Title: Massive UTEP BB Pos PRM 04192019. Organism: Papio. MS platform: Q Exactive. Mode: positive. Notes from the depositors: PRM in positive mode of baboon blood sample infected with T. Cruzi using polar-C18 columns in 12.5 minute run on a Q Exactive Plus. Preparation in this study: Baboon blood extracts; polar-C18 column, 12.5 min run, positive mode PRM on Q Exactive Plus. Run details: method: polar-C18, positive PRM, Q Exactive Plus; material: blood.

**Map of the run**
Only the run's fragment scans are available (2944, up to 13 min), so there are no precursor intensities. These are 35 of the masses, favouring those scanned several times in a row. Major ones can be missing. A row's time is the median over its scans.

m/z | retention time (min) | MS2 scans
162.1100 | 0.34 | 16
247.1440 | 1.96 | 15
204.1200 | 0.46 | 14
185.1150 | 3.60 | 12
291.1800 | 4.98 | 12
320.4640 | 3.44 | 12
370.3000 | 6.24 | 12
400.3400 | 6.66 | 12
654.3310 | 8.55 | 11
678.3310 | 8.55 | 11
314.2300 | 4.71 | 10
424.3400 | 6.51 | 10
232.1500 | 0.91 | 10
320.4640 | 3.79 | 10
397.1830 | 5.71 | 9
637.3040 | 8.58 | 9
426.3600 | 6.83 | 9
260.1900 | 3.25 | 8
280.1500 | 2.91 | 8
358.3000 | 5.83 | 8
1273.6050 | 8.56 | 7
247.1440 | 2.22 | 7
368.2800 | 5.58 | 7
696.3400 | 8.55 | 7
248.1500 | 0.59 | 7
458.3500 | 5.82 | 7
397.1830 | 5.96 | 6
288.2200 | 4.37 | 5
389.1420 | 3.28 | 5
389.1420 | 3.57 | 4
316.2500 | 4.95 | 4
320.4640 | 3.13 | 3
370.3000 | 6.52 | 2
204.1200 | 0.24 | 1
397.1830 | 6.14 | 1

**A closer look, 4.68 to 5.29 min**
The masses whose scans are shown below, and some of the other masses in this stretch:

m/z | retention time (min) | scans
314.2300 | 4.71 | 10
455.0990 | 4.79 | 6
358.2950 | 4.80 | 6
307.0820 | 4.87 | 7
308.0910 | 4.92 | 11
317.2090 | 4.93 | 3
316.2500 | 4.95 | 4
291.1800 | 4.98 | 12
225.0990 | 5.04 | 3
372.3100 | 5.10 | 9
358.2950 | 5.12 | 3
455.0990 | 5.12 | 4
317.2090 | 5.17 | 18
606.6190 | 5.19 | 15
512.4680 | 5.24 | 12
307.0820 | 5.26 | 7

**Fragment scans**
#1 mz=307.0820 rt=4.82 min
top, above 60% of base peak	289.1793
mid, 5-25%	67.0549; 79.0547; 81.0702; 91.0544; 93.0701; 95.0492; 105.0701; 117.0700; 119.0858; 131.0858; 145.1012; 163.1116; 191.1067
Tentative composition C15H15O7+. This spectrum alone may not be enough to confirm it. Much of the strong signal is not assigned to this ion.

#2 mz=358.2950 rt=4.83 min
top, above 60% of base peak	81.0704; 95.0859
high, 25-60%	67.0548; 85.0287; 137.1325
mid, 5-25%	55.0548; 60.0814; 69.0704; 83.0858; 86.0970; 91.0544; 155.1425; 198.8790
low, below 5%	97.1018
Tentative composition C20H40NO4+. Estimated probability 0.89.
Assigned peaks: m/z 155.1425 C10H19O+; m/z 137.1325 C10H17+; m/z 97.1018 C7H13+; m/z 95.0859 C7H11+; m/z 91.0544 C7H7+; m/z 86.0970 C5H12N+; m/z 85.0287 C4H5O2+; m/z 83.0858 C6H11+; m/z 81.0704 C6H9+; m/z 69.0704 C5H9+; m/z 67.0548 C5H7+; m/z 60.0814 C3H10N+; m/z 55.0548 C4H7+

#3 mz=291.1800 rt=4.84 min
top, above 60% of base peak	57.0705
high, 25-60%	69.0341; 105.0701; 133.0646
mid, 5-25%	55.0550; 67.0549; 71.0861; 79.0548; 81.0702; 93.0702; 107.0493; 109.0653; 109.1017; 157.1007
Likely formula C14H26O6 ([M+H]+, ion C14H27O6+). Estimated probability 0.80.
Assigned peaks: m/z 157.1007 C12H13+; m/z 133.0646 C9H9O+; m/z 109.1017 C8H13+; m/z 109.0653 C7H9O+; m/z 107.0493 C7H7O+; m/z 105.0701 C8H9+; m/z 93.0702 C7H9+; m/z 81.0702 C6H9+; m/z 79.0548 C6H7+; m/z 71.0861 C5H11+; m/z 69.0341 C4H5O+; m/z 67.0549 C5H7+; m/z 57.0705 C4H9+; m/z 55.0550 C4H7+

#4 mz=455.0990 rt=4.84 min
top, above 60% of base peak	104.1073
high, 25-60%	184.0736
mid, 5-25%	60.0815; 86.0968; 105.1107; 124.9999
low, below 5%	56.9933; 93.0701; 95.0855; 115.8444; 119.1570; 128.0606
By mass alone: 104.1073 C5H14NO+, 86.0968 C5H12N+, 60.0815 C3H10N+. Formula: undetermined. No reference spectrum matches.

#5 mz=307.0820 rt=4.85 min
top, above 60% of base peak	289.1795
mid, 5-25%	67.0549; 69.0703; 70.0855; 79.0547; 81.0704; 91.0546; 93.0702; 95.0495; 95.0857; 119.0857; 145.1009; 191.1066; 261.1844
Tentative composition C15H15O7+. This spectrum alone may not be enough to confirm it.

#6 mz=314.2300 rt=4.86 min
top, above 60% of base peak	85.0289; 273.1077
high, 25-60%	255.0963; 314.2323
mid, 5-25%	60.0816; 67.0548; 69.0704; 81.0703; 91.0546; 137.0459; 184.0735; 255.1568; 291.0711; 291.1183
By mass alone: 91.0546 C7H7+, 85.0289 C4H5O2+, 81.0703 C6H9+, 69.0704 C5H9+, 67.0548 C5H7+, 60.0816 C3H10N+. Formula: undetermined. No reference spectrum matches.

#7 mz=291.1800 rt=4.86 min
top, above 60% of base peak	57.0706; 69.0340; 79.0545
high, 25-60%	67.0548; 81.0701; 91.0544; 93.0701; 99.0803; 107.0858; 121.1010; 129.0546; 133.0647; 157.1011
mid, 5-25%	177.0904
Likely formula C14H26O6 ([M+H]+, ion C14H27O6+). Estimated probability 0.78.
Assigned peaks: m/z 177.0904 C11H13O2+; m/z 157.1011 C12H13+; m/z 133.0647 C9H9O+; m/z 129.0546 C6H9O3+; m/z 121.1010 C9H13+; m/z 107.0858 C8H11+; m/z 99.0803 C6H11O+; m/z 93.0701 C7H9+; m/z 91.0544 C7H7+; m/z 81.0701 C6H9+; m/z 79.0545 C6H7+; m/z 69.0340 C4H5O+; m/z 67.0548 C5H7+; m/z 57.0706 C4H9+

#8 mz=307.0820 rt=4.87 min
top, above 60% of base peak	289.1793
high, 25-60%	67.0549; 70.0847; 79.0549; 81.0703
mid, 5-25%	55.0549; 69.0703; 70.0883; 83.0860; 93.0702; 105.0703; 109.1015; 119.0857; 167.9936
By mass alone: 119.0857 C9H11+, 109.1015 C8H13+, 105.0703 C8H9+, 93.0702 C7H9+, 83.0860 C6H11+, 81.0703 C6H9+, 79.0549 C6H7+, 69.0703 C5H9+, 67.0549 C5H7+, 55.0549 C4H7+. Formula: undetermined. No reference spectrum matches.

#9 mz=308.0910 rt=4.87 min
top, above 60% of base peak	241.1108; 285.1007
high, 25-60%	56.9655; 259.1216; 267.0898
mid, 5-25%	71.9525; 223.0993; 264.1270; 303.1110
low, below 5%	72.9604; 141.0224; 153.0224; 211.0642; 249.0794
Reads as metal adduct ion. Estimated probability 0.63.

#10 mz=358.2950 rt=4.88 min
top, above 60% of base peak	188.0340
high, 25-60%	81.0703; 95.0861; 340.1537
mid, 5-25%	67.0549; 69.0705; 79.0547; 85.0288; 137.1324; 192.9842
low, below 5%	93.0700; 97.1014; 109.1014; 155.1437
Tentative composition C20H40NO4+. This scan alone may not settle the call.

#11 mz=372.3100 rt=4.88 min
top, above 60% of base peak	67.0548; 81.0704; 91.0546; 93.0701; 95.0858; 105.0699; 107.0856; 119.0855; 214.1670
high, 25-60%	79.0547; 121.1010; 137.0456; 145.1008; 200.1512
Tentative composition C21H42NO4+. Estimated probability 0.87.
Assigned peaks: m/z 145.1008 C11H13+; m/z 121.1010 C9H13+; m/z 119.0855 C9H11+; m/z 107.0856 C8H11+; m/z 105.0699 C8H9+; m/z 95.0858 C7H11+; m/z 93.0701 C7H9+; m/z 91.0546 C7H7+; m/z 81.0704 C6H9+; m/z 79.0547 C6H7+; m/z 67.0548 C5H7+

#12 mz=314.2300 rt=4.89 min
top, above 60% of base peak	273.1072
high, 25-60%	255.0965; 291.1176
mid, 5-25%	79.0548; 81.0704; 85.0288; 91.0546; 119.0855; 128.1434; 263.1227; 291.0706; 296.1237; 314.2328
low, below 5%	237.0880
Tentative composition C17H32NO4+. This scan alone may not settle the call. Much of the strong signal is not assigned to this ion.

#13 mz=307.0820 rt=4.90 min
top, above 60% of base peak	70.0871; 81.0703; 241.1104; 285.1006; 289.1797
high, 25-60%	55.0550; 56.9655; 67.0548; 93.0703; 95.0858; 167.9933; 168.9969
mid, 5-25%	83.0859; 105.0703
By mass alone: 105.0703 C8H9+, 95.0858 C7H11+, 93.0703 C7H9+, 83.0859 C6H11+, 81.0703 C6H9+, 67.0548 C5H7+, 55.0550 C4H7+. Formula: undetermined. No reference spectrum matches.

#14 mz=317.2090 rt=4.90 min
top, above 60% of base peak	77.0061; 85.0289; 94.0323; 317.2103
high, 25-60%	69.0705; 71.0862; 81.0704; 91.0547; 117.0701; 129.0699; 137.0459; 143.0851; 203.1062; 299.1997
Mass differences fit H2O to 299.1997. By mass alone: 117.0701 C9H9+, 91.0547 C7H7+, 85.0289 C4H5O2+, 81.0704 C6H9+, 71.0862 C5H11+, 69.0705 C5H9+. Formula: undetermined. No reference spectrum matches.

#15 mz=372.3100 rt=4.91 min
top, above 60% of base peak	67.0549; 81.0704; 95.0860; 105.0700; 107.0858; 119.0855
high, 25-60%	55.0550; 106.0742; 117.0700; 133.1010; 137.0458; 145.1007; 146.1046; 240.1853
Tentative composition C21H42NO4+. Estimated probability 0.87.
Assigned peaks: m/z 145.1007 C11H13+; m/z 133.1010 C10H13+; m/z 119.0855 C9H11+; m/z 117.0700 C9H9+; m/z 107.0858 C8H11+; m/z 105.0700 C8H9+; m/z 95.0860 C7H11+; m/z 81.0704 C6H9+; m/z 67.0549 C5H7+; m/z 55.0550 C4H7+

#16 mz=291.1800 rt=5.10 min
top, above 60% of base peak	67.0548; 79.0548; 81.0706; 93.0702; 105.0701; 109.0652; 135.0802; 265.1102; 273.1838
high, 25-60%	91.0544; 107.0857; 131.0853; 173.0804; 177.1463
Tentative composition C14H27O6+. Estimated probability 0.58.
Assigned peaks: m/z 173.0804 C8H13O4+; m/z 135.0802 C9H11O+; m/z 131.0853 C10H11+; m/z 109.0652 C7H9O+; m/z 107.0857 C8H11+; m/z 105.0701 C8H9+; m/z 93.0702 C7H9+; m/z 91.0544 C7H7+; m/z 81.0706 C6H9+; m/z 79.0548 C6H7+; m/z 67.0548 C5H7+

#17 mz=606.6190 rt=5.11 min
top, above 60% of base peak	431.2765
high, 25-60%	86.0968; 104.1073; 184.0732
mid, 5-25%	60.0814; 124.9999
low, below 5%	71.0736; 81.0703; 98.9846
By mass alone: 104.1073 C5H14NO+, 86.0968 C5H12N+, 60.0814 C3H10N+. Formula: undetermined. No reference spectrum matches.

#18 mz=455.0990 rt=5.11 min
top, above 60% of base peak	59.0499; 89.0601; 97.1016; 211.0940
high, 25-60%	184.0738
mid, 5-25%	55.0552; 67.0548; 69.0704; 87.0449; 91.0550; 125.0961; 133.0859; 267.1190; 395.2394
By mass alone: 97.1016 C7H13+, 91.0550 C7H7+, 89.0601 C4H9O2+, 87.0449 C4H7O2+, 69.0704 C5H9+, 67.0548 C5H7+, 59.0499 C3H7O+, 55.0552 C4H7+. Formula: undetermined. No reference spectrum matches.

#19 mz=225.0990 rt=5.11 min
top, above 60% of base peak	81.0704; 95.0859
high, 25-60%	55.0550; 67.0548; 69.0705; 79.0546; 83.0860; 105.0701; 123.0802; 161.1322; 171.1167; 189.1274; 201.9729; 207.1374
By mass alone: 105.0701 C8H9+, 95.0859 C7H11+, 83.0860 C6H11+, 81.0704 C6H9+, 79.0546 C6H7+, 69.0705 C5H9+, 67.0548 C5H7+, 55.0550 C4H7+. Formula: undetermined. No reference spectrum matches. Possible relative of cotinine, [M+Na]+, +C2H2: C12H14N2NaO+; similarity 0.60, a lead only.

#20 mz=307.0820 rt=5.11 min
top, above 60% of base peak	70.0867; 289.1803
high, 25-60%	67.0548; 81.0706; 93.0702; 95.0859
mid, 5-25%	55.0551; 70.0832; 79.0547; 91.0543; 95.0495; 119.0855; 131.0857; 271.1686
Tentative composition C16H11N4O3+. This spectrum alone may not be enough to confirm it.

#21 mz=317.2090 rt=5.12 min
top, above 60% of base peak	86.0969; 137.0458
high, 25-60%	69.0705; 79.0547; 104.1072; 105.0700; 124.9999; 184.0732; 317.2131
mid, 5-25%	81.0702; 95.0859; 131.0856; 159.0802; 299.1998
Mass differences fit H2O to 299.1998. By mass alone: 105.0700 C8H9+, 104.1072 C5H14NO+, 95.0859 C7H11+, 86.0969 C5H12N+, 81.0702 C6H9+, 79.0547 C6H7+, 69.0705 C5H9+. Formula: undetermined. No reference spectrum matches.

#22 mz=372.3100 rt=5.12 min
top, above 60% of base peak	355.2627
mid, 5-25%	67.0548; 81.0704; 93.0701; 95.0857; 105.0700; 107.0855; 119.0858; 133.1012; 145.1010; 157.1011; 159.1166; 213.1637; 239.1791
The ion is C21H42NO4+. This scan alone may not settle the call. Estimated probability 0.98.
Ranked candidates for C21H38O4 [M+NH4]+: Rioprostil, CCCCC(C)(O)CC=CC1C(O)CC(=O)C1CCCCCCCO: 0.11; not listed: 0.89
Assigned peaks: m/z 159.1166 C12H15+; m/z 157.1011 C12H13+; m/z 145.1010 C11H13+; m/z 133.1012 C10H13+; m/z 119.0858 C9H11+; m/z 107.0855 C8H11+; m/z 105.0700 C8H9+; m/z 95.0857 C7H11+; m/z 93.0701 C7H9+; m/z 81.0704 C6H9+; m/z 67.0548 C5H7+

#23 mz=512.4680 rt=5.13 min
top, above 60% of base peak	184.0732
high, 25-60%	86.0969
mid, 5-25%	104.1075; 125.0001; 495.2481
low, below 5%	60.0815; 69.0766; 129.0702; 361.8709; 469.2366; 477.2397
By mass alone: 104.1075 C5H14NO+, 86.0969 C5H12N+. Formula: undetermined. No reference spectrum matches.

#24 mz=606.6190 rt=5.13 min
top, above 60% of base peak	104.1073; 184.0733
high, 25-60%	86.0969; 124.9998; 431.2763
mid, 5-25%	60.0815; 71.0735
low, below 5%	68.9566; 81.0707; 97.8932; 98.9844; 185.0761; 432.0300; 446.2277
By mass alone: 104.1073 C5H14NO+, 86.0969 C5H12N+, 60.0815 C3H10N+. Formula: undetermined. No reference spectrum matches.

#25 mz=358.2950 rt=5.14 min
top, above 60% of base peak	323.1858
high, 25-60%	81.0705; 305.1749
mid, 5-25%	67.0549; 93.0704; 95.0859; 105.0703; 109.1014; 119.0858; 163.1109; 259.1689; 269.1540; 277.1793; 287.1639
Tentative composition C20H40NO4+. This scan alone may not settle the call. Much of the strong signal is not assigned to this ion.

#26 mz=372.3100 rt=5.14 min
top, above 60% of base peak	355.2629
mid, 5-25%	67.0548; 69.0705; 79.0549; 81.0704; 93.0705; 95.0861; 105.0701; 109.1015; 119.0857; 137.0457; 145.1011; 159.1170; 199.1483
The ion is C21H42NO4+. This scan alone may not settle the call.

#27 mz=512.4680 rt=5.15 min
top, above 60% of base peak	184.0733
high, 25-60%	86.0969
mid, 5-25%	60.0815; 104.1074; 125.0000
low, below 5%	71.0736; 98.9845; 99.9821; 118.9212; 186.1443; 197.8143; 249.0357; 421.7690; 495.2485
By mass alone: 104.1074 C5H14NO+, 86.0969 C5H12N+, 60.0815 C3H10N+. Formula: undetermined. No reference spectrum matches.

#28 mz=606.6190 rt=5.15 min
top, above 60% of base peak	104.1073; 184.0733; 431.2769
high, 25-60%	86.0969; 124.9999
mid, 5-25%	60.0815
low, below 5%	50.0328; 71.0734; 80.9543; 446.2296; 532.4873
By mass alone: 104.1073 C5H14NO+, 86.0969 C5H12N+, 60.0815 C3H10N+. Formula: undetermined. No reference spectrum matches.

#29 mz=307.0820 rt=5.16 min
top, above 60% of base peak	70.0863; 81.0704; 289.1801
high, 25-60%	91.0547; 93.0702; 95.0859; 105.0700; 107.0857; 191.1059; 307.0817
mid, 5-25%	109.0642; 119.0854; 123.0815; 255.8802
Tentative composition C16H11N4O3+. This spectrum alone may not be enough to confirm it.

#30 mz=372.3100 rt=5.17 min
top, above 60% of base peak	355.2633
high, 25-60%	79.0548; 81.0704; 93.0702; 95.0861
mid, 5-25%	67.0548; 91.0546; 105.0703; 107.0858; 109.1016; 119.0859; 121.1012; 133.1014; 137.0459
Tentative composition C21H42NO4+. Estimated probability 0.86.
Assigned peaks: m/z 133.1014 C10H13+; m/z 121.1012 C9H13+; m/z 119.0859 C9H11+; m/z 109.1016 C8H13+; m/z 107.0858 C8H11+; m/z 105.0703 C8H9+; m/z 95.0861 C7H11+; m/z 93.0702 C7H9+; m/z 91.0546 C7H7+; m/z 81.0704 C6H9+; m/z 79.0548 C6H7+; m/z 67.0548 C5H7+

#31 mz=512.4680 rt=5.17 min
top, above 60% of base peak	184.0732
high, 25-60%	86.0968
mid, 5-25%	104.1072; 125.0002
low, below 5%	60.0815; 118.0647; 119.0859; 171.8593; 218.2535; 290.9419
By mass alone: 104.1072 C5H14NO+, 86.0968 C5H12N+. Formula: undetermined. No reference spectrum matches.

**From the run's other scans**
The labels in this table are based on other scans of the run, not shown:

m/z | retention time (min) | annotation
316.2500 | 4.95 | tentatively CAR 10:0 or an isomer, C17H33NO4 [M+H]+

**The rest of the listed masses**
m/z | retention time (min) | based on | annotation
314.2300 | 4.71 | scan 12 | tentatively C17H32NO4+ (the spectrum may be mixed)
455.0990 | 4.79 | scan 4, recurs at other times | not assigned (perhaps background, or a peak's tail)
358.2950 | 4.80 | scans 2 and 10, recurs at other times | tentatively C20H40NO4+ (perhaps background, or a peak's tail)
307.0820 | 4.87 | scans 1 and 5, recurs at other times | tentatively C15H15O7+ (the spectrum may be mixed) (perhaps background, or a peak's tail)
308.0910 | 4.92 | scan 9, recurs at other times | probably a metal adduct ion (perhaps background, or a peak's tail)
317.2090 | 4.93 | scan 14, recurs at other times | not assigned (perhaps background, or a peak's tail)
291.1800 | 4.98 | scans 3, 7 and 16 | probably C14H26O6 [M+H]+
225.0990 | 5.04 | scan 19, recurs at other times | not assigned (perhaps background, or a peak's tail)
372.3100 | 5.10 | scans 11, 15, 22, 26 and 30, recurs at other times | tentatively C21H42NO4+ (perhaps background, or a peak's tail)
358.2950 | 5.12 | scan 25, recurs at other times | tentatively C20H40NO4+ (the spectrum may be mixed) (perhaps background, or a peak's tail)
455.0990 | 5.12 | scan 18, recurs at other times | not assigned (perhaps background, or a peak's tail)
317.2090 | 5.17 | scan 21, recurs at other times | not assigned (perhaps background, or a peak's tail)
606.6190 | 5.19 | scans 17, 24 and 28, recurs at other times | not assigned (perhaps background, or a peak's tail)
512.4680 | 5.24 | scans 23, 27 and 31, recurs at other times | not assigned (perhaps background, or a peak's tail)
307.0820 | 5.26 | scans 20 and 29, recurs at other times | tentatively C16H11N4O3+ (perhaps background, or a peak's tail)